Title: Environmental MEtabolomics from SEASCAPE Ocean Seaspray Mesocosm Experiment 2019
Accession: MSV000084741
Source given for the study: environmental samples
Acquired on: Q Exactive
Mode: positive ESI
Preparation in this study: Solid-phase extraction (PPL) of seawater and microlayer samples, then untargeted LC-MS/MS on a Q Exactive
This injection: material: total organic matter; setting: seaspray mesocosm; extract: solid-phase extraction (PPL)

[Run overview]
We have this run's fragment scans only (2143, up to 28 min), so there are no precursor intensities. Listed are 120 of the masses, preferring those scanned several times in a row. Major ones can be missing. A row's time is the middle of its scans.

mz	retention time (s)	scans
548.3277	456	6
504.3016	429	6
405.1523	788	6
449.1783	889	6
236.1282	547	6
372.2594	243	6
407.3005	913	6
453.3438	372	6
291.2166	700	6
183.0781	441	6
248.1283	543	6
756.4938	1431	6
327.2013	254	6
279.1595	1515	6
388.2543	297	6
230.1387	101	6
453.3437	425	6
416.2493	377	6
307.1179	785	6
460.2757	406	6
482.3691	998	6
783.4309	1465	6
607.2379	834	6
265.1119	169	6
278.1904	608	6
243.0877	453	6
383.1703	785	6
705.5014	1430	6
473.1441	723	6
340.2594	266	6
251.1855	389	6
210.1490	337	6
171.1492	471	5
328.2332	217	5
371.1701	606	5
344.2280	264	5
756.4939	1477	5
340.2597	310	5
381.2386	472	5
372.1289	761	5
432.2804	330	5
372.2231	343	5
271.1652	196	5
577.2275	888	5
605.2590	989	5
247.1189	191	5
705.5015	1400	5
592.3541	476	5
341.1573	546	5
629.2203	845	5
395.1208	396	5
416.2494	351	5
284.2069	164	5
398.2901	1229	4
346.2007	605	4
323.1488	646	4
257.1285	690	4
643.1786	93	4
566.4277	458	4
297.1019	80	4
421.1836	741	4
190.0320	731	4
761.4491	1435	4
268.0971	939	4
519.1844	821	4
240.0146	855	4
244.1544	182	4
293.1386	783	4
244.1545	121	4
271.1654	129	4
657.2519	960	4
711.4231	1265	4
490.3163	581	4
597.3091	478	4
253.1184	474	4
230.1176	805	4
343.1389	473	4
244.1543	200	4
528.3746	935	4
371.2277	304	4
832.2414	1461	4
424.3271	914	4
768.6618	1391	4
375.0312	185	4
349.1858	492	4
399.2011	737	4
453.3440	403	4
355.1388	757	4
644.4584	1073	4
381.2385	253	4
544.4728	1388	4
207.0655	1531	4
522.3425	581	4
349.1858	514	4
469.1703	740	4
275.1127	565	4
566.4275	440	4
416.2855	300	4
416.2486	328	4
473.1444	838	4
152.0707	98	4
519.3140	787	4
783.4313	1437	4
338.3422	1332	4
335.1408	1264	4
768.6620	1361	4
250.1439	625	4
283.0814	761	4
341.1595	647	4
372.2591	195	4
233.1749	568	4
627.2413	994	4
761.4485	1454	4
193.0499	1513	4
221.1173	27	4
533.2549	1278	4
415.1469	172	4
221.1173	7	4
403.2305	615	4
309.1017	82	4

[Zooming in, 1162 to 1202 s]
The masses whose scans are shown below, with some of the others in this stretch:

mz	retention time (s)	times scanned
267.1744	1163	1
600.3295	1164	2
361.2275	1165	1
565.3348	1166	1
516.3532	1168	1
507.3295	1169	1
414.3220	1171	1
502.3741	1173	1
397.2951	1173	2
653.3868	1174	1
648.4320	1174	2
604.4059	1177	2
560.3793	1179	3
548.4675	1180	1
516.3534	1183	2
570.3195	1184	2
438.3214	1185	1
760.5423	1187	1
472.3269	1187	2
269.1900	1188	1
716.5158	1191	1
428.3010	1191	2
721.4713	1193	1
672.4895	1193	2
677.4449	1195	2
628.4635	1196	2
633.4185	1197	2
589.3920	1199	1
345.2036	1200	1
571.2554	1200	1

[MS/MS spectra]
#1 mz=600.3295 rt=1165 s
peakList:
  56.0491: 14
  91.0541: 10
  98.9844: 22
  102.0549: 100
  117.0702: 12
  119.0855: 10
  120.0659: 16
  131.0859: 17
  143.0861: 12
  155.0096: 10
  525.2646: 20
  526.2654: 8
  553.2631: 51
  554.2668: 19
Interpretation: Low-mass fragments fit 143.0861 C11H11+, 131.0859 C10H11+, 120.0659 C4H10NO3+, 119.0855 C9H11+, 117.0702 C9H9+, 102.0549 C4H8NO2+, 91.0541 C7H7+, 56.0491 C3H6N+.

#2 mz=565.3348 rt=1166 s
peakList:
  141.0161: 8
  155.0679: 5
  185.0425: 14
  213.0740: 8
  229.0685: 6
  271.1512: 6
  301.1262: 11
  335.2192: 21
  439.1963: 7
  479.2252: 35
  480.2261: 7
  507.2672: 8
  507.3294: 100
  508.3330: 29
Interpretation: Ion C29H50NaO9+, likely [M+Na]+ of C29H50O9; structure open. Class: Benzene and substituted derivatives.
Candidates for C29H50O9 [M+Na]+, with the chance of each: CCCCCCC(C)(C)c1ccc(OCCOCCOCCOCCOCCOCCOCC(=O)O)cc1 (in silico), p=0.09 | CCC(C)CCC(CC)c1ccc(OCCOCCOCCOCCOCCOCCOCC(=O)O)cc1, p=0.05 | not listed, p=0.86
Peak assignments: 507.3294 = C27H48NaO7+ loss of C2H2O2 | 479.2252 = C23H36NaO9+ loss of C6H14 | 335.2192 = C18H32NaO4+ | 301.1262 = C12H22NaO7+ | 271.1512 = C12H24NaO5+ | 229.0685 = C8H14NaO6+ | 213.0740 = C8H14NaO5+ | 185.0425 = C6H10NaO5+ | 155.0679 = C6H12NaO3+ | 141.0161 = C4H6NaO4+

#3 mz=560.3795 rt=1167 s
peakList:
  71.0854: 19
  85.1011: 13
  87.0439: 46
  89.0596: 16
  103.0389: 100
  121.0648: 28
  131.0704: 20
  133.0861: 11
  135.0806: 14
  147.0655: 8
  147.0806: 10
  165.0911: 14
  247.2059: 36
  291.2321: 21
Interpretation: Tentatively CCCCCCCCCc1ccc(OCCOCCOCCOCCOCCOCCOCC(=O)O)cc1 or a related isomer (C29H50O9, [M+NH4]+).
Candidates for C29H50O9 [M+NH4]+, with the chance of each: CCCCCCCCCc1ccc(OCCOCCOCCOCCOCCOCCOCC(=O)O)cc1, p=0.36 | CCC(C)CCC(CC)c1ccc(OCCOCCOCCOCCOCCOCCOCC(=O)O)cc1, p=0.08 | not listed, p=0.56
Peak assignments: 291.2321 = C19H31O2+ | 247.2059 = C17H27O+ | 165.0911 = C10H13O2+ | 147.0806 = C10H11O+ | 147.0655 = C6H11O4+ | 135.0806 = C9H11O+ | 133.0861 = C6H13O3+ | 131.0704 = C6H11O3+ | 121.0648 = C8H9O+ | 103.0389 = C4H7O3+ | 89.0596 = C4H9O2+ | 87.0439 = C4H7O2+ | 85.1011 = C6H13+ | 71.0854 = C5H11+

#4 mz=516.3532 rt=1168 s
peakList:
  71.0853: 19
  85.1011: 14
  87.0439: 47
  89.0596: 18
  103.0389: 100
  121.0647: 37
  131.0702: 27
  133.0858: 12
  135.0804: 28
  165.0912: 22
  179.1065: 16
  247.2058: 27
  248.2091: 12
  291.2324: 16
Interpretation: Tentatively CCCCCCCCCc1ccc(OCCOCCOCCOCCOCCOCC(=O)O)cc1 or a related isomer (C27H46O8, [M+NH4]+).
Candidates for C27H46O8 [M+NH4]+, with the chance of each: CCCCCCCCCc1ccc(OCCOCCOCCOCCOCCOCC(=O)O)cc1, p=0.42 | CCC(C)CCC(CC)c1ccc(OCCOCCOCCOCCOCCOCC(=O)O)cc1, p=0.08 | not listed, p=0.50
Peak assignments: 291.2324 = C19H31O2+ | 247.2058 = C17H27O+ | 179.1065 = C11H15O2+ | 165.0912 = C10H13O2+ | 135.0804 = C9H11O+ | 131.0702 = C6H11O3+ | 121.0647 = C8H9O+ | 103.0389 = C4H7O3+ | 87.0439 = C4H7O2+ | 85.1011 = C6H13+ | 71.0853 = C5H11+

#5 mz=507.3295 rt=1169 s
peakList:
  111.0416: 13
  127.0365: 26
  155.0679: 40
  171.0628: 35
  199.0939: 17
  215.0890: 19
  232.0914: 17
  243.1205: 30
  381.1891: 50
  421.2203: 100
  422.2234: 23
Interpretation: Ion C27H48NaO7+, likely [M+Na]+ of C27H48O7; structure open. Class: Benzene and substituted derivatives.
Candidates for C27H48O7 [M+Na]+, with the chance of each: CCCCCCC(C)(C)c1ccc(OCCOCCOCCOCCOCCOCCO)cc1, p=0.48 | CCC(C)(C)CC(C)(C)c1ccc(OCCOCCOCCOCCOCCOCCO)cc1 (in silico), p=0.03 | not listed, p=0.49
Peak assignments: 421.2203 = C21H34NaO7+ loss of C6H14 | 381.1891 = C18H30NaO7+ | 243.1205 = C10H20NaO5+ | 215.0890 = C8H16NaO5+ | 199.0939 = C8H16NaO4+ | 171.0628 = C6H12NaO4+ | 155.0679 = C6H12NaO3+ | 127.0365 = C4H8NaO3+ | 111.0416 = C4H8NaO2+

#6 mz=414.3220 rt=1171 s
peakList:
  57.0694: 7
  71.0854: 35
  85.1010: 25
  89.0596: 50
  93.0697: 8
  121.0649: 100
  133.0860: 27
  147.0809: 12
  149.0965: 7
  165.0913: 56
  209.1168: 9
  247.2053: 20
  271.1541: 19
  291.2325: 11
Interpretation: Tentatively nonoxynol 4, CCCCCCCCCc1ccc(OCCOCCOCCOCCO)cc1 or a related isomer (C23H40O5, [M+NH4]+).
Peak assignments: 271.1541 = C14H23O5+ | 209.1168 = C12H17O3+ | 165.0913 = C10H13O2+ | 149.0965 = C10H13O+ | 147.0809 = C10H11O+ | 121.0649 = C8H9O+ | 93.0697 = C7H9+ | 85.1010 = C6H13+ | 71.0854 = C5H11+ | 57.0694 = C4H9+

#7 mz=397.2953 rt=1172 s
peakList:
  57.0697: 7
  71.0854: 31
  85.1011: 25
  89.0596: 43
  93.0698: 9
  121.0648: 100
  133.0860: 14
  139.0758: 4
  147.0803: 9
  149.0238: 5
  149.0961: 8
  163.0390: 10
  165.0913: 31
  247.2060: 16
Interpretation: Appears at about the same time as scan 6, and together they fit one molecule, C23H40O5, as [M+NH4]+ there and [M+H]+ here. The ion is then C23H41O5+.
Candidates for C23H40O5 [M+H]+, with the chance of each: CCCCCCC(C)(C)c1ccc(OCCOCCOCCOCCO)cc1, p=0.17 | nonoxynol 4, CCCCCCCCCc1ccc(OCCOCCOCCOCCO)cc1, p=0.15 | not listed, p=0.68
Peak assignments: 247.2060 = C17H27O+ | 165.0913 = C10H13O2+ | 163.0390 = C9H7O3+ | 149.0961 = C10H13O+ | 149.0238 = C8H5O3+ | 147.0803 = C10H11O+ | 139.0758 = C8H11O2+ | 121.0648 = C8H9O+ | 93.0698 = C7H9+ | 85.1011 = C6H13+ | 71.0854 = C5H11+ | 57.0697 = C4H9+

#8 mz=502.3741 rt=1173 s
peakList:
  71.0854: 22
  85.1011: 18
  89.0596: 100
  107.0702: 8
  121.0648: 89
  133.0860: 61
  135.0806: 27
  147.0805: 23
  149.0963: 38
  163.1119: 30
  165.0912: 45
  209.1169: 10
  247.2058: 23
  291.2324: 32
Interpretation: Elutes with scan 5, and together they fit one molecule, C27H48O7, as [M+Na]+ there and [M+NH4]+ here. So this ion is probably C27H52NO7+.
Candidates for C27H48O7 [M+NH4]+, with the chance of each: CCCCCCC(C)(C)c1ccc(OCCOCCOCCOCCOCCOCCO)cc1, p=0.21 | CCCCCCCCCc1ccc(OCCOCCOCCOCCOCCOCCO)cc1, p=0.14 | not listed, p=0.65
Peak assignments: 247.2058 = C17H27O+ | 209.1169 = C12H17O3+ | 165.0912 = C10H13O2+ | 163.1119 = C11H15O+ | 149.0963 = C10H13O+ | 147.0805 = C10H11O+ | 135.0806 = C9H11O+ | 121.0648 = C8H9O+ | 107.0702 = C4H11O3+ | 85.1011 = C6H13+ | 71.0854 = C5H11+

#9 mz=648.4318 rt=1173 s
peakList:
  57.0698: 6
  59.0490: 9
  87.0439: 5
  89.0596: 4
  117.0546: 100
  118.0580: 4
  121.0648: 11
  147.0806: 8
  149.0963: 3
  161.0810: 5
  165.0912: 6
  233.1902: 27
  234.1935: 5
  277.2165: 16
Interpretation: Ion C33H62NO11+, likely [M+NH4]+ of C33H58O11; structure open. Class: Benzene and substituted derivatives.
Candidates for C33H58O11 [M+NH4]+, with the chance of each: COC(=O)COCCOCCOCCOCCOCCOCCOCCOCCOc1ccc(C(C)(C)CC(C)(C)C)cc1 (in silico), p=0.19 | CCCCCCCCc1ccc(OCCOCCOCCOCCOCCOCCOCCOCCOCC(=O)OC)cc1, p=0.04 | not listed, p=0.77
Peak assignments: 277.2165 = C18H29O2+ | 233.1902 = C16H25O+ | 165.0912 = C10H13O2+ | 161.0810 = C7H13O4+ | 147.0806 = C10H11O+ | 121.0648 = C8H9O+ | 117.0546 = C5H9O3+ | 89.0596 = C4H9O2+ | 87.0439 = C4H7O2+ | 59.0490 = C3H7O+ | 57.0698 = C4H9+

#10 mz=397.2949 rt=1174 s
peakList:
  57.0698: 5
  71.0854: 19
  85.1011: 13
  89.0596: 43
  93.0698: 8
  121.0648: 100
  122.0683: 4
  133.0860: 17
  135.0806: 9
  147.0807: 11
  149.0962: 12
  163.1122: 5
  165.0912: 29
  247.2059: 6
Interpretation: Appears at about the same time as scan 6, and the two masses fit one molecule, C23H40O5, as [M+NH4]+ there and [M+H]+ here. The ion is then C23H41O5+.
Candidates for C23H40O5 [M+H]+, with the chance of each: CCCCCCC(C)(C)c1ccc(OCCOCCOCCOCCO)cc1, p=0.17 | nonoxynol 4, CCCCCCCCCc1ccc(OCCOCCOCCOCCO)cc1, p=0.15 | not listed, p=0.68
Peak assignments: 247.2059 = C17H27O+ | 165.0912 = C10H13O2+ | 163.1122 = C11H15O+ | 149.0962 = C10H13O+ | 147.0807 = C10H11O+ | 135.0806 = C9H11O+ | 121.0648 = C8H9O+ | 93.0698 = C7H9+ | 85.1011 = C6H13+ | 71.0854 = C5H11+ | 57.0698 = C4H9+

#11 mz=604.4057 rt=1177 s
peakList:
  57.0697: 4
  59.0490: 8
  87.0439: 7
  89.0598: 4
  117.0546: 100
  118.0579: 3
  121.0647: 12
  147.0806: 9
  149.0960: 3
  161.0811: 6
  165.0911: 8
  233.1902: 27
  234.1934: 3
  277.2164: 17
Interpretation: Ion C31H58NO10+, likely [M+NH4]+ of C31H54O10; structure open. Class: Benzene and substituted derivatives.
Candidates for C31H54O10 [M+NH4]+, with the chance of each: COC(=O)COCCOCCOCCOCCOCCOCCOCCOc1ccc(C(C)(C)CC(C)(C)C)cc1 (in silico), p=0.17 | CCCCCCCCc1ccc(OCCOCCOCCOCCOCCOCCOCCOCC(=O)OC)cc1, p=0.10 | not listed, p=0.73
Peak assignments: 277.2164 = C18H29O2+ | 233.1902 = C16H25O+ | 165.0911 = C10H13O2+ | 161.0811 = C7H13O4+ | 147.0806 = C10H11O+ | 121.0647 = C8H9O+ | 117.0546 = C5H9O3+ | 87.0439 = C4H7O2+ | 59.0490 = C3H7O+ | 57.0697 = C4H9+

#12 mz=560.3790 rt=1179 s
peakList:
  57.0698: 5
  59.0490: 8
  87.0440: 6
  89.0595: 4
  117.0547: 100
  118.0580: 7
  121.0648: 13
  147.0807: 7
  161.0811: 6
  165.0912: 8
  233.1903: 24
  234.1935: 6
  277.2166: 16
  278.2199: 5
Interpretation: Ion C29H54NO9+, likely [M+NH4]+ of C29H50O9; structure open. Class: Benzene and substituted derivatives.
Candidates for C29H50O9 [M+NH4]+, with the chance of each: COC(=O)COCCOCCOCCOCCOCCOCCOc1ccc(C(C)(C)CC(C)(C)C)cc1 (in silico), p=0.22 | CCCCCCCCc1ccc(OCCOCCOCCOCCOCCOCCOCC(=O)OC)cc1, p=0.04 | not listed, p=0.74
Peak assignments: 277.2166 = C18H29O2+ | 233.1903 = C16H25O+ | 165.0912 = C10H13O2+ | 161.0811 = C7H13O4+ | 147.0807 = C10H11O+ | 121.0648 = C8H9O+ | 117.0547 = C5H9O3+ | 87.0440 = C4H7O2+ | 59.0490 = C3H7O+ | 57.0698 = C4H9+

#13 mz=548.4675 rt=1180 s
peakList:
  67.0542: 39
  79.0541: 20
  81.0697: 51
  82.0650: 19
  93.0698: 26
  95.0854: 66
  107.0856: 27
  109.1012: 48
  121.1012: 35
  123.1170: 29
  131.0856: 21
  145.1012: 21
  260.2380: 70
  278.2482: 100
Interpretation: Ion formula C34H62NO4+; adduct and structure open.
Peak assignments: 278.2482 = C18H32NO+ | 260.2380 = C18H30N+ | 145.1012 = C11H13+ | 131.0856 = C10H11+ | 123.1170 = C9H15+ | 121.1012 = C9H13+ | 109.1012 = C8H13+ | 107.0856 = C8H11+ | 95.0854 = C7H11+ | 93.0698 = C7H9+ | 82.0650 = C5H8N+ | 81.0697 = C6H9+ | 79.0541 = C6H7+ | 67.0542 = C5H7+

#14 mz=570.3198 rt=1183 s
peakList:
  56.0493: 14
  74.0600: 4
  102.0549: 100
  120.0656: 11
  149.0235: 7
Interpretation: Low-mass fragments fit 120.0656 C4H10NO3+, 102.0549 C4H8NO2+, 56.0493 C3H6N+. Candidate ion formulas, none certain: C29H49NO8P+, score 0.40.

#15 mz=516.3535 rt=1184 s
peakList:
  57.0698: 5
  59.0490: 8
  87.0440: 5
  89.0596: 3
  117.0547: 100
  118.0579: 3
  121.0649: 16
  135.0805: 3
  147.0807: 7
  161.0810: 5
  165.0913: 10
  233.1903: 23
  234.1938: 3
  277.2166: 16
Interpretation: Ion C27H50NO8+, likely [M+NH4]+ of C27H46O8; structure open. Class: Benzene and substituted derivatives.
Candidates for C27H46O8 [M+NH4]+, with the chance of each: COC(=O)COCCOCCOCCOCCOCCOc1ccc(C(C)(C)CC(C)(C)C)cc1 (in silico), p=0.23 | not listed, p=0.77
Peak assignments: 277.2166 = C18H29O2+ | 233.1903 = C16H25O+ | 165.0913 = C10H13O2+ | 161.0810 = C7H13O4+ | 147.0807 = C10H11O+ | 121.0649 = C8H9O+ | 117.0547 = C5H9O3+ | 87.0440 = C4H7O2+ | 59.0490 = C3H7O+ | 57.0698 = C4H9+

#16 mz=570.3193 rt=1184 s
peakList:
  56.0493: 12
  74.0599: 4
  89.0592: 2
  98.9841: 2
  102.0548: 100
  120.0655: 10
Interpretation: Candidate ion formulas, none certain: C29H49NO8P+, score 0.68. Top candidate: [M+H]+ of C29H48NO8P. If C29H49NO8P+: fragments: 120.0655 C4H10NO3+, 102.0548 C4H8NO2+, 74.0599 C3H8NO+, 56.0493 C3H6N+.

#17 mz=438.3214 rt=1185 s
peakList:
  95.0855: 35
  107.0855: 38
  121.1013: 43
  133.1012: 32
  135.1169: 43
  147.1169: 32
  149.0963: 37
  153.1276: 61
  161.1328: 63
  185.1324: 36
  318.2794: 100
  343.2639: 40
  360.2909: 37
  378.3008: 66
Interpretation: Ion formula C25H44NO5+; adduct and structure open.
Peak assignments: 378.3008 = C23H40NO3+ loss of C2H4O2 | 360.2909 = C23H38NO2+ loss of C2H6O3 | 343.2639 = C23H35O2+ | 318.2794 = C21H36NO+ | 185.1324 = C14H17+ | 161.1328 = C12H17+ | 153.1276 = C10H17O+ | 149.0963 = C10H13O+ | 147.1169 = C11H15+ | 135.1169 = C10H15+ | 133.1012 = C10H13+ | 121.1013 = C9H13+ | 107.0855 = C8H11+ | 95.0855 = C7H11+

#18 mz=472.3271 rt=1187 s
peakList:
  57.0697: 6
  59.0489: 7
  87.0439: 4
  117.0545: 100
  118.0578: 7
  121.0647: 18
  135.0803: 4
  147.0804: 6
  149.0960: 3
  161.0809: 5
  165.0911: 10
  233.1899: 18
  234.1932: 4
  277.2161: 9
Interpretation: Ion C25H46NO7+, likely [M+NH4]+ of C25H42O7; structure open. Class: Benzene and substituted derivatives.
Candidates for C25H42O7 [M+NH4]+, with the chance of each: COC(=O)COCCOCCOCCOCCOc1ccc(C(C)(C)CC(C)(C)C)cc1 (in silico), p=0.21 | CCCCCCCCc1ccc(OCCOCCOCCOCCOCC(=O)OC)cc1, p=0.04 | not listed, p=0.75
Peak assignments: 277.2161 = C18H29O2+ | 233.1899 = C16H25O+ | 165.0911 = C10H13O2+ | 161.0809 = C7H13O4+ | 147.0804 = C10H11O+ | 121.0647 = C8H9O+ | 117.0545 = C5H9O3+ | 59.0489 = C3H7O+ | 57.0697 = C4H9+

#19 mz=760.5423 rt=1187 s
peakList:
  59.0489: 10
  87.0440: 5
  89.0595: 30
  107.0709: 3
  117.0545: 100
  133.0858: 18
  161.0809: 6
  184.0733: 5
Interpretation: Tentatively CCCCCCCCCCCCOCCOCCOCCOCCOCCOCCOCCOCCOCCOCCOCCOCC(=O)OC or a related isomer (C37H74O14, [M+NH4]+). Class: Carboxylic acids and derivatives.
Candidates for C37H74O14 [M+NH4]+, with the chance of each: CCCCCCCCCCCCOCCOCCOCCOCCOCCOCCOCCOCCOCCOCCOCCOCC(=O)OC, p=0.31 | not listed, p=0.69
Peak assignments: 161.0809 = C7H13O4+ | 133.0858 = C6H13O3+ | 117.0545 = C5H9O3+ | 89.0595 = C4H9O2+ | 87.0440 = C4H7O2+ | 59.0489 = C3H7O+

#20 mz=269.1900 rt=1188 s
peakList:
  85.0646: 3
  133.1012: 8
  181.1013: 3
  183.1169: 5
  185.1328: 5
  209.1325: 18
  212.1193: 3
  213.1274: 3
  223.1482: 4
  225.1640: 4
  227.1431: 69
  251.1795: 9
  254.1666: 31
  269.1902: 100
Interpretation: Ion formula C19H25O+; adduct and structure open.
Peak assignments: 269.1902 = precursor | 254.1666 = C18H22O+• | 251.1795 = C19H23+ loss of H2O | 227.1431 = C16H19O+ loss of C3H6 | 225.1640 = C17H21+ loss of C2H4O | 223.1482 = C17H19+ loss of C2H6O | 213.1274 = C15H17O+ loss of C4H8 | 209.1325 = C16H17+ loss of C3H8O | 185.1328 = C14H17+ loss of C5H8O | 183.1169 = C14H15+ loss of C5H10O | 181.1013 = C14H13+ loss of C5H12O | 133.1012 = C10H13+ | 85.0646 = C5H9O+

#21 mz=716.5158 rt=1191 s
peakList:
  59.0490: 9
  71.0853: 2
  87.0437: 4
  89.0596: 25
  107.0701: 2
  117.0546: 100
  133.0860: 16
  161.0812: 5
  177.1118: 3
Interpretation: Tentatively CCCCCCCCCCCCOCCOCCOCCOCCOCCOCCOCCOCCOCCOCCOCC(=O)OC or a related isomer (C35H70O13, [M+NH4]+). Class: Carboxylic acids and derivatives.
Peak assignments: 161.0812 = C7H13O4+ | 133.0860 = C6H13O3+ | 117.0546 = C5H9O3+ | 89.0596 = C4H9O2+ | 59.0490 = C3H7O+

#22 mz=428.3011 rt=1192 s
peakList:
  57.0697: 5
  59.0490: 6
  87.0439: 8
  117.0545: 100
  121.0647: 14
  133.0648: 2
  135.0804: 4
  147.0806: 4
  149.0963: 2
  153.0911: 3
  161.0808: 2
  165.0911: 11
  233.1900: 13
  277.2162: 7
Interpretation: Ion formula C23H42NO6+; adduct and structure open. Class: Benzene and substituted derivatives.
Peak assignments: 277.2162 = C18H29O2+ | 233.1900 = C16H25O+ | 165.0911 = C10H13O2+ | 135.0804 = C9H11O+ | 121.0647 = C8H9O+ | 117.0545 = C5H9O3+ | 87.0439 = C4H7O2+ | 59.0490 = C3H7O+ | 57.0697 = C4H9+

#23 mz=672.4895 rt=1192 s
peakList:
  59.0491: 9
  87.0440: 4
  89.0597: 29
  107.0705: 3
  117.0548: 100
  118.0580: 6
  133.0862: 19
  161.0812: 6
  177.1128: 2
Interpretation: Tentatively CCCCCCCCCCCCOCCOCCOCCOCCOCCOCCOCCOCCOCCOCC(=O)OC or a related isomer (C33H66O12, [M+NH4]+). Class: Carboxylic acids and derivatives.
Peak assignments: 161.0812 = C7H13O4+ | 133.0862 = C6H13O3+ | 117.0548 = C5H9O3+ | 89.0597 = C4H9O2+ | 87.0440 = C4H7O2+ | 59.0491 = C3H7O+

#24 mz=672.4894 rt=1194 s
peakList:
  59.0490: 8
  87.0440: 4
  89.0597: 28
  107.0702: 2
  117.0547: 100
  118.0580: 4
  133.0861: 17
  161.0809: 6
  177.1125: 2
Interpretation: Tentatively CCCCCCCCCCCCOCCOCCOCCOCCOCCOCCOCCOCCOCCOCC(=O)OC or a related isomer (C33H66O12, [M+NH4]+). Class: Carboxylic acids and derivatives.
Peak assignments: 161.0809 = C7H13O4+ | 133.0861 = C6H13O3+ | 117.0547 = C5H9O3+ | 89.0597 = C4H9O2+ | 59.0490 = C3H7O+

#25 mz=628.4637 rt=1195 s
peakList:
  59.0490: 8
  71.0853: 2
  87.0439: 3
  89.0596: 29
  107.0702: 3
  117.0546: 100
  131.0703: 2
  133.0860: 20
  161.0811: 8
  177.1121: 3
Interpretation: Tentatively CCCCCCCCCCCCOCCOCCOCCOCCOCCOCCOCCOCCOCC(=O)OC or a related isomer (C31H62O11, [M+NH4]+). Class: Carboxylic acids and derivatives.
Peak assignments: 161.0811 = C7H13O4+ | 133.0860 = C6H13O3+ | 117.0546 = C5H9O3+ | 89.0596 = C4H9O2+ | 59.0490 = C3H7O+

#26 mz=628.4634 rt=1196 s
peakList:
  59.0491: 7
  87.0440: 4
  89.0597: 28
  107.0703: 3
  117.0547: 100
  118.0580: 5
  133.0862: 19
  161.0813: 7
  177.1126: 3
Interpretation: Tentatively CCCCCCCCCCCCOCCOCCOCCOCCOCCOCCOCCOCCOCC(=O)OC or a related isomer (C31H62O11, [M+NH4]+). Class: Carboxylic acids and derivatives.
Peak assignments: 161.0813 = C7H13O4+ | 133.0862 = C6H13O3+ | 117.0547 = C5H9O3+ | 89.0597 = C4H9O2+ | 59.0491 = C3H7O+

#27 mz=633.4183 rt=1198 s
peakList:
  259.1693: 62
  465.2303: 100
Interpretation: Elutes with scan 25, and together they fit one molecule, C31H62O11, as [M+NH4]+ there and [M+Na]+ here. Tentatively CCCCCCCCCCCCOCCOCCOCCOCCOCCOCCOCCOCCOCC(=O)OC or a related isomer (C31H62O11, [M+Na]+). Class: Carboxylic acids and derivatives. Another ion of the same compound would help confirm this.
Peak assignments: 465.2303 = C19H38NaO11+ | 259.1693 = C17H23O2+

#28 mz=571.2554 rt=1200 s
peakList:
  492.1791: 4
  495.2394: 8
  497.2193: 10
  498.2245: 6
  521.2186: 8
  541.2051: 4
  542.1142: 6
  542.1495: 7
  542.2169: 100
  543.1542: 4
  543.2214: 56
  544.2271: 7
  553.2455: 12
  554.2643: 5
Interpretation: Ion C32H35N4O6+, likely [M+H]+ of C32H34N4O6; structure open. Class: Tetrapyrroles and derivatives.
Peak assignments: 553.2455 = C32H33N4O5+ loss of H2O | 542.2169 = C30H30N4O6+• | 521.2186 = C31H29N4O4+ | 497.2193 = C29H29N4O4+ loss of C3H6O2 | 495.2394 = C30H31N4O3+ loss of C2H4O3

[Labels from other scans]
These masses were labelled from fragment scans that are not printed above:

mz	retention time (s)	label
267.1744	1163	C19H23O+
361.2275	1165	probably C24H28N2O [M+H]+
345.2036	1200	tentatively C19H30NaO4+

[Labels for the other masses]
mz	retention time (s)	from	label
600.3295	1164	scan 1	unknown
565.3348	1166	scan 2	probably C29H50O9 [M+Na]+
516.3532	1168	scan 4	tentatively CCCCCCCCCc1ccc(OCCOCCOCCOCCOCCOCC(=O)O)cc1 or an isomer, C27H46O8 [M+NH4]+, usually a lab contaminant
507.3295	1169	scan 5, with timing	probably [M+Na]+ of the molecule that gives 502.3741 (C27H48O7)
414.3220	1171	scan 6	tentatively nonoxynol 4 or an isomer, C23H40O5 [M+NH4]+, usually a lab contaminant
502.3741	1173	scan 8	probably C27H48O7 [M+NH4]+
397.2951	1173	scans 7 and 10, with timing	probably [M+H]+ of the molecule that gives 414.3220 (tentatively nonoxynol 4 or an isomer), usually a lab contaminant
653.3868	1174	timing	probably [M+Na]+ of the molecule that gives 648.4320 (C33H58O11), in a PEG-type series, so probably a contaminant
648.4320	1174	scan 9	probably C33H58O11 [M+NH4]+, in a PEG-type series, so probably a contaminant
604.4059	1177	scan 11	probably C31H54O10 [M+NH4]+, in a PEG-type series, so probably a contaminant
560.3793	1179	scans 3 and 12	tentatively CCCCCCCCCc1ccc(OCCOCCOCCOCCOCCOCCOCC(=O)O)cc1 or an isomer, C29H50O9 [M+NH4]+, usually a lab contaminant
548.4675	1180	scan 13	C34H62NO4+
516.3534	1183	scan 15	probably C27H46O8 [M+NH4]+, in a PEG-type series, so probably a contaminant
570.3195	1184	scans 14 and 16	unknown
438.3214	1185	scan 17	C25H44NO5+
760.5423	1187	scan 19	tentatively CCCCCCCCCCCCOCCOCCOCCOCCOCCOCCOCCOCCOCCOCCOCCOCC(=O)OC or an isomer, C37H74O14 [M+NH4]+, usually a lab contaminant
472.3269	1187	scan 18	probably C25H42O7 [M+NH4]+, in a PEG-type series, so probably a contaminant
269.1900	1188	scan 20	C19H25O+
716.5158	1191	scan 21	tentatively CCCCCCCCCCCCOCCOCCOCCOCCOCCOCCOCCOCCOCCOCCOCC(=O)OC or an isomer, C35H70O13 [M+NH4]+, usually a lab contaminant
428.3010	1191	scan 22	C23H42NO6+, in a PEG-type series, so probably a contaminant
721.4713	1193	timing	probably [M+Na]+ of the molecule that gives 716.5158 (C35H70O13), usually a lab contaminant
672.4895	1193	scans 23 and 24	tentatively CCCCCCCCCCCCOCCOCCOCCOCCOCCOCCOCCOCCOCCOCC(=O)OC or an isomer, C33H66O12 [M+NH4]+, usually a lab contaminant
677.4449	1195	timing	probably [M+Na]+ of the molecule that gives 672.4895 (C33H66O12), usually a lab contaminant
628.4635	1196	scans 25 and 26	tentatively CCCCCCCCCCCCOCCOCCOCCOCCOCCOCCOCCOCCOCC(=O)OC or an isomer, C31H62O11 [M+NH4]+, usually a lab contaminant
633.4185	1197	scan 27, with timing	probably [M+Na]+ of the molecule that gives 628.4635 (C31H62O11), usually a lab contaminant
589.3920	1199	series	likely a PEG-type polymer or detergent, in a series with steps of C2H4O
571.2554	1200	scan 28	probably C32H34N4O6 [M+H]+

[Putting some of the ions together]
- At 1171 s, 2 masses probably come from one molecule, tentatively nonoxynol 4 or an isomer (C23H40O5), usually a lab contaminant: 414.3220 [M+NH4]+ and 397.2951 [M+H]+.
- At 1173 s, 2 masses probably come from one molecule, C27H48O7: 502.3741 [M+NH4]+ and 507.3295 [M+Na]+.
- At 1174 s, 2 masses probably come from one molecule, C33H58O11, in a PEG-type series, so probably a contaminant: 648.4320 [M+NH4]+ and 653.3868 [M+Na]+.
- At 1191 s, 2 masses probably come from one molecule, tentatively CCCCCCCCCCCCOCCOCCOCCOCCOCCOCCOCCOCCOCCOCCOCC(=O)OC or an isomer (C35H70O13), usually a lab contaminant: 716.5158 [M+NH4]+ and 721.4713 [M+Na]+.
- At 1193 s, 2 masses probably come from one molecule, tentatively CCCCCCCCCCCCOCCOCCOCCOCCOCCOCCOCCOCCOCCOCC(=O)OC or an isomer (C33H66O12), usually a lab contaminant: 672.4895 [M+NH4]+ and 677.4449 [M+Na]+.
- At 1196 s, 2 masses probably come from one molecule, tentatively CCCCCCCCCCCCOCCOCCOCCOCCOCCOCCOCCOCCOCC(=O)OC or an isomer (C31H62O11), usually a lab contaminant: 628.4635 [M+NH4]+ and 633.4185 [M+Na]+.